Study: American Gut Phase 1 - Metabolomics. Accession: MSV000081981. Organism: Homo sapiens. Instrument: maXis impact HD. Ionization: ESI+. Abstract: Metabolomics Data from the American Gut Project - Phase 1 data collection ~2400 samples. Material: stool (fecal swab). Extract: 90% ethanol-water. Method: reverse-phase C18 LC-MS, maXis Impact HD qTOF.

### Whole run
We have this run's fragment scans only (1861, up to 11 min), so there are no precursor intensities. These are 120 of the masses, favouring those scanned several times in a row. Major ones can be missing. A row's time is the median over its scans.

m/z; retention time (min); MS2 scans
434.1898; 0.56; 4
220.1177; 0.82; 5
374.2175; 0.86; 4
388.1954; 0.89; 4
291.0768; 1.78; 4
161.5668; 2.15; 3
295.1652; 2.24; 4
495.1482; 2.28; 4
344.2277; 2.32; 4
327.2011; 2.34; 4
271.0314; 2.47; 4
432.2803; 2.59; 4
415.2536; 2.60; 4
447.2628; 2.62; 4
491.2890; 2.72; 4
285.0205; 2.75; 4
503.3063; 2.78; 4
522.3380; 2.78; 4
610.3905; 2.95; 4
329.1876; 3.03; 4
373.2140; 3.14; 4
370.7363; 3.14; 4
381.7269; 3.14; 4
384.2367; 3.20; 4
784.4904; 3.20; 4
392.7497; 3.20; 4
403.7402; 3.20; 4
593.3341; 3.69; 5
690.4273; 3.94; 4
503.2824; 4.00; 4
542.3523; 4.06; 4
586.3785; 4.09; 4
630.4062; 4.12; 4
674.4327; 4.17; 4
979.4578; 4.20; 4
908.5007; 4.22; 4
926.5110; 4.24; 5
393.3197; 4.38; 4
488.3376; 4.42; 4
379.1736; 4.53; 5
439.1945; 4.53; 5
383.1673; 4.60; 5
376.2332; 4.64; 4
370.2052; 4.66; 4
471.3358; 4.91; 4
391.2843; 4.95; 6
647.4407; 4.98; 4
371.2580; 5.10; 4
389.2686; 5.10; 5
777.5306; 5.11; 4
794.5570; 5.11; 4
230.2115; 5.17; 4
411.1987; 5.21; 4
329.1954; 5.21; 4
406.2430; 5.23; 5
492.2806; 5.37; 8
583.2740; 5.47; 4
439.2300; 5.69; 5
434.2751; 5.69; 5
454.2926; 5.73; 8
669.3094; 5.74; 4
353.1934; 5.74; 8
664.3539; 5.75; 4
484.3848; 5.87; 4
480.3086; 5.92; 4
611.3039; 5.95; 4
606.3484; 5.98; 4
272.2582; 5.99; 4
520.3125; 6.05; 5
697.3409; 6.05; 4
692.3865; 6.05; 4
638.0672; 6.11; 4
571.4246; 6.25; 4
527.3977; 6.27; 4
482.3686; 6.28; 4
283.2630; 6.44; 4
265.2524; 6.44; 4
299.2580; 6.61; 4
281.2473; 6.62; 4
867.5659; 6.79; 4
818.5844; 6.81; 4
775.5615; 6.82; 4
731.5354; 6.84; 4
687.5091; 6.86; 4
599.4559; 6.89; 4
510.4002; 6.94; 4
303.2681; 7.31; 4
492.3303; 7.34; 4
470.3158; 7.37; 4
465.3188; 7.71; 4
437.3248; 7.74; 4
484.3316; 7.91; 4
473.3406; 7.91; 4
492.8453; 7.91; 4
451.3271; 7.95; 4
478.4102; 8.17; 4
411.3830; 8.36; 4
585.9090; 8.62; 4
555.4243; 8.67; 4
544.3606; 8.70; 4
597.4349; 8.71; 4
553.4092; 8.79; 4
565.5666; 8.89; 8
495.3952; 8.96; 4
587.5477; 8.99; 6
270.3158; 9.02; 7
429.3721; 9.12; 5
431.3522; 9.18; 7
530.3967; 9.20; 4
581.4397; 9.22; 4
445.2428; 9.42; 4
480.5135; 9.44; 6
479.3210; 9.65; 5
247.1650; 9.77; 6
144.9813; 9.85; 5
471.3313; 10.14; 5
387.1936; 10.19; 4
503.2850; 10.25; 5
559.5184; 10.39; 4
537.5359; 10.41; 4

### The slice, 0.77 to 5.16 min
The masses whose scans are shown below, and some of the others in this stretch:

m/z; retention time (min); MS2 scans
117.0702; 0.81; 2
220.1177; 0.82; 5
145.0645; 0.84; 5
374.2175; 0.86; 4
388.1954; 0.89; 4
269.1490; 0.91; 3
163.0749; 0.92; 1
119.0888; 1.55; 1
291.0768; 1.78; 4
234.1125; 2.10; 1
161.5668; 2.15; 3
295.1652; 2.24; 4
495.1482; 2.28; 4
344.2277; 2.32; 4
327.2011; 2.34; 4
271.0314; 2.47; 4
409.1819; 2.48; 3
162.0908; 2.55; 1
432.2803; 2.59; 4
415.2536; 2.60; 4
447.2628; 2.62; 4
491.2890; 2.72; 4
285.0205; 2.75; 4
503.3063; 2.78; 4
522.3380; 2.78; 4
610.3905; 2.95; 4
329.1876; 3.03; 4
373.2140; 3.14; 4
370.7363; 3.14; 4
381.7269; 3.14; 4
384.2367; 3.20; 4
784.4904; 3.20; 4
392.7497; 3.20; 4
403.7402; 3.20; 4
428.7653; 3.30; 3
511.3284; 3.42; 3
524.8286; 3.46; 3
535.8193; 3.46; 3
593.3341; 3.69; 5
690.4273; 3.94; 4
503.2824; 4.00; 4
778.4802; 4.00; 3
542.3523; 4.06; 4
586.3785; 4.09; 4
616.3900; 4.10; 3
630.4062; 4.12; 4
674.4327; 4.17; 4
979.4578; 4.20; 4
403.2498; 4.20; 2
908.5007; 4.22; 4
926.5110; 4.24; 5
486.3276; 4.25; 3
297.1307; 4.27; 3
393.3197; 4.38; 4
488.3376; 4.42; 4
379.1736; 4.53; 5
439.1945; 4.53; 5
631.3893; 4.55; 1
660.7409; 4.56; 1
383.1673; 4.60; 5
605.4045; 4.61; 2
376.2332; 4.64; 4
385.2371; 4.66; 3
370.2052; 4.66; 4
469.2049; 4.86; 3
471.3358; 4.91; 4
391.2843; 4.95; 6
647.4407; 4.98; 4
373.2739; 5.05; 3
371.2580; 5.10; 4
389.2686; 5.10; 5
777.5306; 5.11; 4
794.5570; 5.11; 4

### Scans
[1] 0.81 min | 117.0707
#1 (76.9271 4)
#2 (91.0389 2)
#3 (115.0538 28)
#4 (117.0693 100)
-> Best ion formula, uncertain: C9H9+. This scan alone may not settle the call.

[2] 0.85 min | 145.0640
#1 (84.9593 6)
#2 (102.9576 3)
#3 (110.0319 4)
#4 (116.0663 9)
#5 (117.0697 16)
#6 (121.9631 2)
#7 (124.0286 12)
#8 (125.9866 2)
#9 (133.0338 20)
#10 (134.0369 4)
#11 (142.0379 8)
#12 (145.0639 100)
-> The ion is C10H9O+. This scan alone may not settle the call.

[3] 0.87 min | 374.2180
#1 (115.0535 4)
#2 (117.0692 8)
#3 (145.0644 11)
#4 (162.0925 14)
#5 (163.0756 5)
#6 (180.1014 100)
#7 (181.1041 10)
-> By mass alone: 117.0692 C9H9+. Tentative formulas, best first: C19H36NO2S2+ 0.25. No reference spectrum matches.

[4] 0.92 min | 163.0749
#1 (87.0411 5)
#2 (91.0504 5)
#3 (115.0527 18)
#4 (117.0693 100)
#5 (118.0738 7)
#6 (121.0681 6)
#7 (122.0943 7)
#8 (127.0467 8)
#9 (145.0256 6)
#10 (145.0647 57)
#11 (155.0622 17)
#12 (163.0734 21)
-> Ion C10H11O2+, likely [M+H]+ of C10H10O2; structure open. This scan alone may not settle the call.
Annotated peaks: 163.0734 = C10H11O2+ precursor; 145.0647 = C10H9O+ (H2O lost); 117.0693 = C9H9+ (CH2O2 lost)

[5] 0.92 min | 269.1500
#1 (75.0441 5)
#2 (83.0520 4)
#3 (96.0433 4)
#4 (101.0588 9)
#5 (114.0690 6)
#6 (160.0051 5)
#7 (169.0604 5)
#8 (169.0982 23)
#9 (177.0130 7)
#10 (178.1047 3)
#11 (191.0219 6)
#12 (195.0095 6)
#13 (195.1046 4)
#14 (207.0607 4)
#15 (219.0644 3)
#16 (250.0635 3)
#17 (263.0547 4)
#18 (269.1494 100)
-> By mass alone: 169.0604 C7H9N2O3+, 75.0441 C3H7O2+. Formula: undetermined. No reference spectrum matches.

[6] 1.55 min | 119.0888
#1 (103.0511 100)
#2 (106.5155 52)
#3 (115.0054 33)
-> Best ion formula, uncertain: C6H15S+. This scan alone may not settle the call.

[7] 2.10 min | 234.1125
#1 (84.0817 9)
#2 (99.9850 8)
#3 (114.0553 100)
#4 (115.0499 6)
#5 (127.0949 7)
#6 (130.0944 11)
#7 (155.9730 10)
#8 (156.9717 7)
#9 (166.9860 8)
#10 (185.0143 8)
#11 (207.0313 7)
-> Best ion formula, uncertain: C13H16NO3+.
Annotated peaks: 114.0553 = C5H8NO2+ (C8H8O lost)

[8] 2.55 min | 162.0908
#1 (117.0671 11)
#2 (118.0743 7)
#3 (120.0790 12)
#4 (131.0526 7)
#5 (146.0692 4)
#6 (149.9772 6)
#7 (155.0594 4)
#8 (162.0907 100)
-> The ion is C10H12NO+. This scan alone may not settle the call.

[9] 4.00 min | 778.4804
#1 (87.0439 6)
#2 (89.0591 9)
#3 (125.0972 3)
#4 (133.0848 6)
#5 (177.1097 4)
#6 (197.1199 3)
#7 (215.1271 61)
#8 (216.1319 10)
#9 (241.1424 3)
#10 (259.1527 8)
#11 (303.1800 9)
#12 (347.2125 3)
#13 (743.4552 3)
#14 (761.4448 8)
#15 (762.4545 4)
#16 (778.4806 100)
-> Ion C35H72NO17+, likely [M+NH4]+ of C35H68O17; structure open.
Annotated peaks: 778.4806 = C35H72NO17+ precursor; 303.1800 = C15H27O6+; 259.1527 = C13H23O5+; 241.1424 = C13H21O4+; 215.1271 = C11H19O4+; 89.0591 = C4H9O2+; 87.0439 = C4H7O2+
Chance of each structure for C35H68O17 [M+NH4]+: 0.20 O=C(O)CCCCCCCC(=O)OCCOCCOCCOCCOCCOCCOCCOCCOCCOCCOCCOCCOCCO (in silico); 0.80 other

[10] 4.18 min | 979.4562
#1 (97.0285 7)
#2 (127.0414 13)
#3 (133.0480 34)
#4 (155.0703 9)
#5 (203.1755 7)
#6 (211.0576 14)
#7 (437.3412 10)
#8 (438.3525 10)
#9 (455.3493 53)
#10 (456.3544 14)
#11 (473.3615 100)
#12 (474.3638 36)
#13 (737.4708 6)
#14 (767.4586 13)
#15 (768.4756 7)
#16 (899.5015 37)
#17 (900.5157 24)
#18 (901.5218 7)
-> Ion C46H75O20S+, likely [M+H]+ of C46H74O20S; structure open. Likely class: Prenol lipids.
Annotated peaks: 899.5015 = C46H75O17+ (SO3 lost); 737.4708 = C37H69O14+; 473.3615 = C30H49O4+; 455.3493 = C30H47O3+; 211.0576 = C14H11S+; 155.0703 = C8H11O3+; 97.0285 = C5H5O2+
Chance of each structure for C46H74O20S [M+H]+: 0.11 Bacopaside I, CC(C)=CC1COC23CC4(CO2)C(CCC2C5(C)CCC(OC6OCC(O)C(OC7OC(COS(=O)(=O)O)C(O)C(O)C7O)C6OC6OC(CO)C(O)C6O)C(C)(C)C5CCC24C)C3C1(C)O; 0.05 CC(C)=CC1CC(C)(O)C2C3CCC4C5(C)CCC(OC6OCC(O)C(OC7OC(COS(=O)(=O)O)C(O)C(O)C7O)C6OC6OC(CO)C(O)C6O)C(C)(C)C5CCC4(C)C34COC2(C4)O1; 0.84 other

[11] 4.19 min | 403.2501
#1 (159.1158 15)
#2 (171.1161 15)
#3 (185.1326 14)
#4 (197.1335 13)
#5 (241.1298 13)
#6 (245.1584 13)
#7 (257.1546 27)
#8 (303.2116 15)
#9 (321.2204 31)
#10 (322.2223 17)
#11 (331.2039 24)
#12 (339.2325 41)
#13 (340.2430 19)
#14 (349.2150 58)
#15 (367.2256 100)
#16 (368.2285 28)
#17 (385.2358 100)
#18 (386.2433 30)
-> Tentative: Dehydrocholic acid (C24H34O5, [M+H]+), CC(CCC(=O)O)C1CCC2C3C(=O)CC4CC(=O)CCC4(C)C3CC(=O)C12C, or a close isomer.
Annotated peaks: 386.2433 = C24H34O4+•; 385.2358 = C24H33O4+ (H2O lost); 367.2256 = C24H31O3+ (2 H2O lost); 349.2150 = C24H29O2+ (3 H2O lost); 339.2325 = C23H31O2+ (CH2O2 + H2O lost); 331.2039 = C24H27O+; 321.2204 = C23H29O+; 303.2116 = C23H27+; 257.1546 = C17H21O2+ (C7H14O3 lost); 185.1326 = C14H17+; 171.1161 = C13H15+; 159.1158 = C12H15+

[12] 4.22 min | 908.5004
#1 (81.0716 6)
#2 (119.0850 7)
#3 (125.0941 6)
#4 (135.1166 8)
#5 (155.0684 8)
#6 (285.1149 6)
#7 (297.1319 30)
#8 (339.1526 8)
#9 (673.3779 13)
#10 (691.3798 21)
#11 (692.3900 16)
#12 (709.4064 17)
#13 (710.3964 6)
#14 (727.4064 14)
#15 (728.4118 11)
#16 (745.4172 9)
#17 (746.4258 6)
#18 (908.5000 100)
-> The ion is C47H74NO16+.
Annotated peaks: 908.5000 = C47H74NO16+ precursor; 746.4258 = C44H60NO9+; 728.4118 = C44H58NO8+; 710.3964 = C33H60NO15+ (C14H14O lost); 691.3798 = C33H57NO14+•; 673.3779 = C34H57O13+; 297.1319 = C15H21O6+; 285.1149 = C20H15NO+•; 135.1166 = C10H15+; 119.0850 = C9H11+

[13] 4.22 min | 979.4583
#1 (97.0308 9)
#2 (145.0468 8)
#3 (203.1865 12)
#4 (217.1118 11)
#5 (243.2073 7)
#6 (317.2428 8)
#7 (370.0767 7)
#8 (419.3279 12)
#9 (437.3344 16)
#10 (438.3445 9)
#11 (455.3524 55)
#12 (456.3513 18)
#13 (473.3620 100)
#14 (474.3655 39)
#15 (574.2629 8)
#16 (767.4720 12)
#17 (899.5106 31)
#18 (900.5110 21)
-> Ion C46H75O20S+, likely [M+H]+ of C46H74O20S; structure open.
Annotated peaks: 473.3620 = C30H49O4+; 419.3279 = C30H43O+
Chance of each structure for C46H74O20S [M+H]+: 0.21 Bacopaside I, CC(C)=CC1COC23CC4(CO2)C(CCC2C5(C)CCC(OC6OCC(O)C(OC7OC(COS(=O)(=O)O)C(O)C(O)C7O)C6OC6OC(CO)C(O)C6O)C(C)(C)C5CCC24C)C3C1(C)O; 0.04 CC(C)=CC1COC23CC4(CO2)C(CCC2C5(C)CCC(OC6OCC(O)C(OC7OC(COS(=O)(=O)O)C(O)C(O)C7O)C6OC6OCC(O)C(O)C6O)C(C)(C)C5CCC24C)C3C1(C)O; 0.75 other

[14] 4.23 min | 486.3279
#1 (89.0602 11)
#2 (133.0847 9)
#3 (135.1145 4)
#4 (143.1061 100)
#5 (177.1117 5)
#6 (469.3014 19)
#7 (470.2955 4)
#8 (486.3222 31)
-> Ion C22H48NO10+, likely [M+NH4]+ of C22H44O10; structure open.
Annotated peaks: 486.3222 = C22H48NO10+ precursor; 470.2955 = C21H44NO10+ (CH4 lost); 469.3014 = C22H45O10+ (NH3 lost); 143.1061 = C8H15O2+; 89.0602 = C4H9O2+
Chance of each structure for C22H44O10 [M+NH4]+: 0.45 CCCCCC(=O)OCCOCCOCCOCCOCCOCCOCCOCCO; 0.55 other

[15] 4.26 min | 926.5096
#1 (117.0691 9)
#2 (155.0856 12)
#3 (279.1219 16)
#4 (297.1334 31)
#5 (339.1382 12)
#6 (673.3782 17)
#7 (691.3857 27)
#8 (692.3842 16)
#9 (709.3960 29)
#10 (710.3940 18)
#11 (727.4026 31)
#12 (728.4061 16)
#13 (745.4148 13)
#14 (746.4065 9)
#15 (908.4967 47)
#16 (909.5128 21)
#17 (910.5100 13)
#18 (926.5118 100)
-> Nystatin, CC1C=CC=CCCC=CC=CC=CC=CC(OC2OC(C)C(O)C(N)C2O)CC2OC(O)(CC(O)C(O)CCC(O)CC(O)CC(O)CC(=O)OC(C)C(C)C1O)CC(O)C2C(=O)O or a close isomer (C47H75NO17, [M+H]+).
Annotated peaks: 926.5118 = C47H76NO17+ precursor; 908.4967 = C47H74NO16+ (H2O lost); 745.4148 = C41H61O12+ (C6H15NO5 lost); 728.4061 = C33H62NO16+ (C14H14O lost); 710.3940 = C33H60NO15+; 709.3960 = C34H61O15+; 692.3842 = C33H58NO14+; 691.3857 = C34H59O14+; 673.3782 = C34H57O13+; 339.1382 = C24H19O2+; 297.1334 = C15H21O6+; 279.1219 = C15H19O5+; 155.0856 = C12H11+; 117.0691 = C9H9+
Chance of each structure for C47H75NO17 [M+H]+: 0.21 Nystatin, CC1C=CC=CCCC=CC=CC=CC=CC(OC2OC(C)C(O)C(N)C2O)CC2OC(O)(CC(O)C(O)CCC(O)CC(O)CC(O)CC(=O)OC(C)C(C)C1O)CC(O)C2C(=O)O; 0.15 Amphotericin A, CC1C=CC=CCCC=CC=CC=CC=CC(OC2OC(C)C(O)C(N)C2O)CC2OC(O)(CC(O)CC(O)C(O)CCC(O)CC(O)CC(=O)OC(C)C(C)C1O)CC(O)C2C(=O)O; 0.07 CC1C=CC=CCCC=CC=CC=CC=CC(OC2OC(C)C(O)C(N)C2O)CC(O)C(C(=O)O)C(O)CC(=O)CC(O)C(O)CCC(O)CC(O)CC(O)CC(=O)OC(C)C(C)C1O; 0.04 CC(O)C(C)C1OC(=O)CC(O)CC(O)CC(O)CCC(O)C(O)CC2(O)CC(O)C(C(=O)O)C(CC(OC3OC(C)C(O)C(N)C3O)C=CC=CC=CC=CCCC=CC=CC1C)O2; 0.53 other

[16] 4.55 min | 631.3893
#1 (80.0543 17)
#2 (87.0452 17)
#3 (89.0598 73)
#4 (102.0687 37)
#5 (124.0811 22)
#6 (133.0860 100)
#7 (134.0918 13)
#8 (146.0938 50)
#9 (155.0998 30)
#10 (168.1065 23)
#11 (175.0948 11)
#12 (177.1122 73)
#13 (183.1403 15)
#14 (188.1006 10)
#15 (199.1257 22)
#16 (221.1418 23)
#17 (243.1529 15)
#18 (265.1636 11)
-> Ion C29H59O14+, likely [M+H]+ of C29H58O14; structure open.
Annotated peaks: 265.1636 = C12H25O6+; 89.0598 = C4H9O2+

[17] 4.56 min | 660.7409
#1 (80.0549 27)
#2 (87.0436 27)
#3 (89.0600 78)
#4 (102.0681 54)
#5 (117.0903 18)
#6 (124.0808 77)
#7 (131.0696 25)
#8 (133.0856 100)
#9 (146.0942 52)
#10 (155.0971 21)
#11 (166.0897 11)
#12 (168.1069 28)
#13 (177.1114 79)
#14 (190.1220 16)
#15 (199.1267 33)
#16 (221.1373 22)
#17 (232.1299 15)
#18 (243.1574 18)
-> By mass alone: 89.0600 C4H9O2+, 87.0436 C4H7O2+. Commonly read as 89.0600 (polyethylene glycol unit), though other structures fit. Formula: undetermined. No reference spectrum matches.

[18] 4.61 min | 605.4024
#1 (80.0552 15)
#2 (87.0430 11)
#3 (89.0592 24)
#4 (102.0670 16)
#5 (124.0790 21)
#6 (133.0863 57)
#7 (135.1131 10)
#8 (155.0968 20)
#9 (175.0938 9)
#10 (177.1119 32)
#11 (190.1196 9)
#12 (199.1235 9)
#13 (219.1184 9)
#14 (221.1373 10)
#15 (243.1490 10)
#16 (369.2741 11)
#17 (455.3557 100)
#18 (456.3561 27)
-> By mass alone: 89.0592 C4H9O2+, 87.0430 C4H7O2+. Commonly read as 89.0592 (polyethylene glycol unit), though other structures fit. Formula: undetermined. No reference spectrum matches.

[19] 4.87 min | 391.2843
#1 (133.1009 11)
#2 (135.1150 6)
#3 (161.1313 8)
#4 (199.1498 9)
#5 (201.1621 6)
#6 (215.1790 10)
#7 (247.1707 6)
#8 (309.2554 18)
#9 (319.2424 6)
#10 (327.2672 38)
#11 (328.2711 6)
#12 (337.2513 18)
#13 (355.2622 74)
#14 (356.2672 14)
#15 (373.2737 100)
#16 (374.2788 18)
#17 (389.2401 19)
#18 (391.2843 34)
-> [M+H]+ of C24H38O4. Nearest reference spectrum 12-Ketolithocholic acid, CC(CCC(=O)O)C1CCC2C3CCC4CC(O)CCC4(C)C3CC(=O)C12C; the fit is partial, so an isomer is as likely.
Annotated peaks: 391.2843 = C24H39O4+ precursor; 373.2737 = C24H37O3+ (H2O lost); 355.2622 = C24H35O2+ (2 H2O lost); 337.2513 = C24H33O+ (3 H2O lost); 327.2672 = C23H35O+ (CH2O2 + H2O lost); 319.2424 = C24H31+; 309.2554 = C23H33+; 215.1790 = C16H23+ (C8H16O4 lost); 201.1621 = C15H21+ (C9H18O4 lost); 161.1313 = C12H17+

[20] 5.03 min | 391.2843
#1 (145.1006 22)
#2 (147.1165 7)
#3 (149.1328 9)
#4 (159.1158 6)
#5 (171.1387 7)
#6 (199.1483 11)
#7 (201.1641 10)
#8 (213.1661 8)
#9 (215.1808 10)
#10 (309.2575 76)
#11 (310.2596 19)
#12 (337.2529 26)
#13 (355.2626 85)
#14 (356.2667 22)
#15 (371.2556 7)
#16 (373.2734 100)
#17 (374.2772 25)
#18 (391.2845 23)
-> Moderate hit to 12-Ketolithocholic acid, CC(CCC(=O)O)C1CCC2C3CCC4CC(O)CCC4(C)C3CC(=O)C12C; C24H38O4 as [M+H]+. The formula is firmer than the structure.
Annotated peaks: 391.2845 = C24H39O4+ precursor; 373.2734 = C24H37O3+ (H2O lost); 355.2626 = C24H35O2+ (2 H2O lost); 337.2529 = C24H33O+ (3 H2O lost); 309.2575 = C23H33+; 201.1641 = C15H21+ (C9H18O4 lost); 199.1483 = C15H19+ (C9H20O4 lost); 149.1328 = C11H17+; 145.1006 = C11H13+

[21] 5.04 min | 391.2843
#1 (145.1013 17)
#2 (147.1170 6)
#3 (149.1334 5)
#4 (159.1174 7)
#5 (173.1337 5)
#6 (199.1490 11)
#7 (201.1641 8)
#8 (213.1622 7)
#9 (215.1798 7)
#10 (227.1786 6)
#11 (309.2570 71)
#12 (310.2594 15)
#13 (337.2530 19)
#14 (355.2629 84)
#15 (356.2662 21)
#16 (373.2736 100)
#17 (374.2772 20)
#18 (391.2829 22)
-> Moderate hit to 12-Ketolithocholic acid, CC(CCC(=O)O)C1CCC2C3CCC4CC(O)CCC4(C)C3CC(=O)C12C; C24H38O4 as [M+H]+. The formula is firmer than the structure.
Annotated peaks: 391.2829 = C24H39O4+ precursor; 373.2736 = C24H37O3+ (H2O lost); 355.2629 = C24H35O2+ (2 H2O lost); 337.2530 = C24H33O+ (3 H2O lost); 309.2570 = C23H33+; 227.1786 = C17H23+ (C7H16O4 lost); 215.1798 = C16H23+ (C8H16O4 lost); 213.1622 = C16H21+ (C8H18O4 lost); 201.1641 = C15H21+ (C9H18O4 lost); 145.1013 = C11H13+

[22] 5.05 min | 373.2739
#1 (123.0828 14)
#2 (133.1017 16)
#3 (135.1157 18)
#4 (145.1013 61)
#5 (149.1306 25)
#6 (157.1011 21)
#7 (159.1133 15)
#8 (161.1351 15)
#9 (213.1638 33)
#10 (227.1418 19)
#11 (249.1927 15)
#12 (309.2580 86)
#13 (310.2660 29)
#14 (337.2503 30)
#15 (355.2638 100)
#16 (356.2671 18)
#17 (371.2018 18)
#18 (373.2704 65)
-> The ion is C24H37O3+.
Annotated peaks: 373.2704 = C24H37O3+ precursor; 355.2638 = C24H35O2+ (H2O lost); 337.2503 = C24H33O+ (2 H2O lost); 310.2660 = C23H34+•; 309.2580 = C23H33+ (CH2O2 + H2O lost); 227.1418 = C16H19O+ (C8H18O2 lost); 213.1638 = C16H21+ (C8H16O3 lost); 157.1011 = C12H13+; 145.1013 = C11H13+; 135.1157 = C10H15+

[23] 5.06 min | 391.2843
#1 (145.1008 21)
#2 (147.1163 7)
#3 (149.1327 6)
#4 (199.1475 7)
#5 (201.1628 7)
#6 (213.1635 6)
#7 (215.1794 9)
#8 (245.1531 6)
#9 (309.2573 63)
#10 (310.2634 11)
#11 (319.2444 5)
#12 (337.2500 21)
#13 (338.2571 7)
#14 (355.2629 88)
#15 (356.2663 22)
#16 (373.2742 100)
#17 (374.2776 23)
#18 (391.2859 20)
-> Neutral formula C24H38O4 ([M+H]+); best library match 12-Ketolithocholic acid, SMILES CC(CCC(=O)O)C1CCC2C3CCC4CC(O)CCC4(C)C3CC(=O)C12C. Stereochemistry is not determined.
Annotated peaks: 391.2859 = C24H39O4+ precursor; 373.2742 = C24H37O3+ (H2O lost); 355.2629 = C24H35O2+ (2 H2O lost); 337.2500 = C24H33O+ (3 H2O lost); 309.2573 = C23H33+; 245.1531 = C16H21O2+ (C8H18O2 lost); 215.1794 = C16H23+ (C8H16O4 lost); 213.1635 = C16H21+ (C8H18O4 lost); 201.1628 = C15H21+ (C9H18O4 lost); 199.1475 = C15H19+ (C9H20O4 lost); 149.1327 = C11H17+; 145.1008 = C11H13+

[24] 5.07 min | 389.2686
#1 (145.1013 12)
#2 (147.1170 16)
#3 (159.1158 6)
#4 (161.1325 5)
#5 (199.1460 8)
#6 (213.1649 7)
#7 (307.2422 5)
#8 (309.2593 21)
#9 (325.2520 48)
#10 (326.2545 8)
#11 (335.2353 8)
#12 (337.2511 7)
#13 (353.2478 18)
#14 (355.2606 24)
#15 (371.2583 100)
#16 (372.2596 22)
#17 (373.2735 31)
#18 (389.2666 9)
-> The ion is C24H37O4+. Likely class: Steroids and steroid derivatives. Possibly formed in the source.
Annotated peaks: 389.2666 = C24H37O4+ precursor; 371.2583 = C24H35O3+ (H2O lost); 353.2478 = C24H33O2+ (2 H2O lost); 335.2353 = C24H31O+ (3 H2O lost); 325.2520 = C23H33O+ (CH2O2 + H2O lost); 307.2422 = C23H31+; 161.1325 = C12H17+; 159.1158 = C12H15+; 147.1170 = C11H15+; 145.1013 = C11H13+

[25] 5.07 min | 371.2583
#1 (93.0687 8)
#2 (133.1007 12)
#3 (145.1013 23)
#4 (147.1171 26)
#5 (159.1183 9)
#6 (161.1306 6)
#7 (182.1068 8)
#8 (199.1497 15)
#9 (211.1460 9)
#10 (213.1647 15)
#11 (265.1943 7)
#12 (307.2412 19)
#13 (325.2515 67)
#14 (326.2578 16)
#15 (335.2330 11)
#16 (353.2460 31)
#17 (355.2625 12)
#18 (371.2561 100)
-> The ion is C24H35O3+. Possibly formed in the source.
Annotated peaks: 371.2561 = C24H35O3+ precursor; 353.2460 = C24H33O2+ (H2O lost); 325.2515 = C23H33O+ (CH2O2 lost); 307.2412 = C23H31+ (CH2O2 + H2O lost); 265.1943 = C20H25+ (C4H10O3 lost); 147.1171 = C11H15+; 145.1013 = C11H13+; 93.0687 = C7H9+

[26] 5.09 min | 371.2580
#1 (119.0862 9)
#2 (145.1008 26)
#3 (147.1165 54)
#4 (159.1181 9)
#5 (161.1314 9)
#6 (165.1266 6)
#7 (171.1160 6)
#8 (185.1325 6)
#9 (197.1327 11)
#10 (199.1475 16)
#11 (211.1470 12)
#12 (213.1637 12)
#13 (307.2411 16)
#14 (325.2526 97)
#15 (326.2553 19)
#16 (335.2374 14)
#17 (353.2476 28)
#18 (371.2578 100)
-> The ion is C24H35O3+. Possibly formed in the source.
Annotated peaks: 371.2578 = C24H35O3+ precursor; 353.2476 = C24H33O2+ (H2O lost); 335.2374 = C24H31O+ (2 H2O lost); 325.2526 = C23H33O+ (CH2O2 lost); 307.2411 = C23H31+ (CH2O2 + H2O lost); 213.1637 = C16H21+ (C8H14O3 lost); 211.1470 = C16H19+ (C8H16O3 lost); 199.1475 = C15H19+ (C9H16O3 lost); 197.1327 = C15H17+ (C9H18O3 lost); 185.1325 = C14H17+ (C10H18O3 lost); 171.1160 = C13H15+; 165.1266 = C11H17O+; 161.1314 = C12H17+; 147.1165 = C11H15+; 145.1008 = C11H13+; 119.0862 = C9H11+

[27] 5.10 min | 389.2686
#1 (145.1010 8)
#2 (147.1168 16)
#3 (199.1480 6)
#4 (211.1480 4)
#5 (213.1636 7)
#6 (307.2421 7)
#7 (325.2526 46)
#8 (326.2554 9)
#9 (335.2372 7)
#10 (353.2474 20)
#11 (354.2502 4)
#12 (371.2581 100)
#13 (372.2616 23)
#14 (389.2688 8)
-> The ion is C24H37O4+. Likely class: Steroids and steroid derivatives.
Annotated peaks: 389.2688 = C24H37O4+ precursor; 371.2581 = C24H35O3+ (H2O lost); 353.2474 = C24H33O2+ (2 H2O lost); 335.2372 = C24H31O+ (3 H2O lost); 325.2526 = C23H33O+ (CH2O2 + H2O lost); 307.2421 = C23H31+; 213.1636 = C16H21+ (C8H16O4 lost); 211.1480 = C16H19+ (C8H18O4 lost); 199.1480 = C15H19+ (C9H18O4 lost); 147.1168 = C11H15+; 145.1010 = C11H13+

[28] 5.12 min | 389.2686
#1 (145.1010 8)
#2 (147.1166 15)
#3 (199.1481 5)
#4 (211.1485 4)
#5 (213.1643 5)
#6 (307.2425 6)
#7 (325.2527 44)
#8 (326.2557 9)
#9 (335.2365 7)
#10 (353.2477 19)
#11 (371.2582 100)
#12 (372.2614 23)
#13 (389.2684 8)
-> The ion is C24H37O4+. Likely class: Steroids and steroid derivatives.
Annotated peaks: 389.2684 = C24H37O4+ precursor; 371.2582 = C24H35O3+ (H2O lost); 353.2477 = C24H33O2+ (2 H2O lost); 335.2365 = C24H31O+ (3 H2O lost); 325.2527 = C23H33O+ (CH2O2 + H2O lost); 307.2425 = C23H31+; 213.1643 = C16H21+ (C8H16O4 lost); 211.1485 = C16H19+ (C8H18O4 lost); 199.1481 = C15H19+ (C9H18O4 lost); 147.1166 = C11H15+; 145.1010 = C11H13+

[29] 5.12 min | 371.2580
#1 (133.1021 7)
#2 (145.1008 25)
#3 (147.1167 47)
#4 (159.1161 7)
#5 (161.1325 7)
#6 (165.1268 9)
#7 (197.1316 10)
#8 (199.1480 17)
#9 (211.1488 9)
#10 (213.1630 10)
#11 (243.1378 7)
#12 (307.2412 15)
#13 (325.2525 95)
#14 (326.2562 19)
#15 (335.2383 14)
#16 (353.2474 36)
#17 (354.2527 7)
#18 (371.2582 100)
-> The ion is C24H35O3+. Possibly formed in the source.
Annotated peaks: 371.2582 = C24H35O3+ precursor; 353.2474 = C24H33O2+ (H2O lost); 335.2383 = C24H31O+ (2 H2O lost); 325.2525 = C23H33O+ (CH2O2 lost); 307.2412 = C23H31+ (CH2O2 + H2O lost); 243.1378 = C16H19O2+ (C8H16O lost); 213.1630 = C16H21+ (C8H14O3 lost); 211.1488 = C16H19+ (C8H16O3 lost); 199.1480 = C15H19+ (C9H16O3 lost); 197.1316 = C15H17+ (C9H18O3 lost); 165.1268 = C11H17O+; 161.1325 = C12H17+; 159.1161 = C12H15+; 147.1167 = C11H15+; 145.1008 = C11H13+

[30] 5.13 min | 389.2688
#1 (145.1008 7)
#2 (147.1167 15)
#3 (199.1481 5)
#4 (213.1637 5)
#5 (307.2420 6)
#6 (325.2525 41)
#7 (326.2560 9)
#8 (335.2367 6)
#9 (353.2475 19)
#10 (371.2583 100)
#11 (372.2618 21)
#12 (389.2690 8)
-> The ion is C24H37O4+.
Annotated peaks: 389.2690 = C24H37O4+ precursor; 371.2583 = C24H35O3+ (H2O lost); 353.2475 = C24H33O2+ (2 H2O lost); 335.2367 = C24H31O+ (3 H2O lost); 325.2525 = C23H33O+ (CH2O2 + H2O lost); 307.2420 = C23H31+; 213.1637 = C16H21+ (C8H16O4 lost); 199.1481 = C15H19+ (C9H18O4 lost); 147.1167 = C11H15+; 145.1008 = C11H13+

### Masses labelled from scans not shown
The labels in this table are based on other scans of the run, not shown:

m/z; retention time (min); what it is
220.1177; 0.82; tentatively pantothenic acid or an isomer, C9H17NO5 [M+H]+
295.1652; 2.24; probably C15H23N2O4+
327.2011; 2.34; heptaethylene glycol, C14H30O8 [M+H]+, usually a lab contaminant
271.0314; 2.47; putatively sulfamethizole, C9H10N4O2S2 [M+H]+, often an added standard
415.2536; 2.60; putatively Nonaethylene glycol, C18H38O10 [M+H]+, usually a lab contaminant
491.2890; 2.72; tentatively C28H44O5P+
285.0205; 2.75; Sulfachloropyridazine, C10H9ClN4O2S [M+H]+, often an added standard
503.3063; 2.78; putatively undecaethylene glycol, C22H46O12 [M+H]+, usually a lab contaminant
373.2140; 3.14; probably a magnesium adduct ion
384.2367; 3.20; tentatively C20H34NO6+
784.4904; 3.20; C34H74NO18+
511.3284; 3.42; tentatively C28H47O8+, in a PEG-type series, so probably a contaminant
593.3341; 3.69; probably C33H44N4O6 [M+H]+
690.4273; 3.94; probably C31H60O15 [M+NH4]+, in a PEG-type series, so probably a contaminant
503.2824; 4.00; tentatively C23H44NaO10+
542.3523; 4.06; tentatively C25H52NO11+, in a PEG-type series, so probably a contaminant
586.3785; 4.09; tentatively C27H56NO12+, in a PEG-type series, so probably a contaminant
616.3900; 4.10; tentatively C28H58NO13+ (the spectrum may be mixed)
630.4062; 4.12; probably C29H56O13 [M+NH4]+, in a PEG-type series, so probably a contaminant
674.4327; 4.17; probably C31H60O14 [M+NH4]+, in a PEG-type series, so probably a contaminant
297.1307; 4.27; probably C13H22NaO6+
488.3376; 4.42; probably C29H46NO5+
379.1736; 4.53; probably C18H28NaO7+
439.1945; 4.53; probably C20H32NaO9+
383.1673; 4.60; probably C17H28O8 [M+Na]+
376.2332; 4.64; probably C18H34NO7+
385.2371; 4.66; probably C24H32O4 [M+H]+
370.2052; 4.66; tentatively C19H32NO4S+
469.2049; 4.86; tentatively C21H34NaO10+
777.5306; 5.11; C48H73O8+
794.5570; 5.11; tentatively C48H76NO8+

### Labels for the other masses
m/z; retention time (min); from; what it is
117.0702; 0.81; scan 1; tentatively C9H9+
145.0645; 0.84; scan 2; probably C10H9O+
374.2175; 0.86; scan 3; unknown
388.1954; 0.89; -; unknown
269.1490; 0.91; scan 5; unknown
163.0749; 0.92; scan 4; probably C10H10O2 [M+H]+
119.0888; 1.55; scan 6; tentatively C6H15S+
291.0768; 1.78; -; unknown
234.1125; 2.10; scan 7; tentatively C13H16NO3+
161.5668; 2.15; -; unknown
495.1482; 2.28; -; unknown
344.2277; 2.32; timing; probably [M+NH4]+ of the molecule that gives 327.2011 (heptaethylene glycol), usually a lab contaminant
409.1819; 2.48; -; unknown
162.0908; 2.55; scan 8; probably C10H12NO+
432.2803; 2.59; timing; probably [M+NH4]+ of the molecule that gives 415.2536 (putatively Nonaethylene glycol), usually a lab contaminant
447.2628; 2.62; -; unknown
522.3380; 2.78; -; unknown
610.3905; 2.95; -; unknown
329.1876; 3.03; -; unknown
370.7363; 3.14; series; probably an ethoxylated polymer, in a series 44.026 Da apart in neutral mass
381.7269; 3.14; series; probably an ethoxylated polymer, in a series 44.026 Da apart in neutral mass
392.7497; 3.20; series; probably an ethoxylated polymer, in a series 44.026 Da apart in neutral mass
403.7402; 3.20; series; probably an ethoxylated polymer, in a series 44.026 Da apart in neutral mass
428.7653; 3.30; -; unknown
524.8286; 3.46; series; probably an ethoxylated polymer, in a series 44.026 Da apart in neutral mass
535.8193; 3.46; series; probably an ethoxylated polymer, in a series 44.026 Da apart in neutral mass
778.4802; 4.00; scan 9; probably C35H68O17 [M+NH4]+, in a PEG-type series, so probably a contaminant
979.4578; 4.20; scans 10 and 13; probably C46H74O20S [M+H]+
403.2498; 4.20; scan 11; tentatively Dehydrocholic acid or an isomer, C24H34O5 [M+H]+
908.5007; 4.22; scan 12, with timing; probably [M+H-H2O]+ of the molecule that gives 926.5110 (Nystatin or an isomer)
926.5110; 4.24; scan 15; Nystatin or an isomer, C47H75NO17 [M+H]+
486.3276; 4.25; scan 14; probably C22H44O10 [M+NH4]+
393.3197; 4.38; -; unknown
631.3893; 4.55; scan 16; probably C29H58O14 [M+H]+
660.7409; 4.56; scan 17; unknown
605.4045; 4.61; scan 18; unknown
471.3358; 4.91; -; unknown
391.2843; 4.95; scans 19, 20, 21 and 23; putatively 12-Ketolithocholic acid, C24H38O4 [M+H]+
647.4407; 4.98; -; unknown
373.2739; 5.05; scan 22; C24H37O3+
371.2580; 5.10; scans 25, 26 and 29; C24H35O3+
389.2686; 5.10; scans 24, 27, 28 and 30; C24H37O4+

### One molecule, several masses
- At 2.34 min, 2 masses probably come from one molecule, heptaethylene glycol (C14H30O8), usually a lab contaminant: 327.2011 [M+H]+ and 344.2277 [M+NH4]+.
- At 2.60 min, 2 masses probably come from one molecule, putatively Nonaethylene glycol (C18H38O10), usually a lab contaminant: 415.2536 [M+H]+ and 432.2803 [M+NH4]+.
- At 4.24 min, 2 masses probably come from one molecule, Nystatin or an isomer (C47H75NO17): 926.5110 [M+H]+ and 908.5007 [M+H-H2O]+.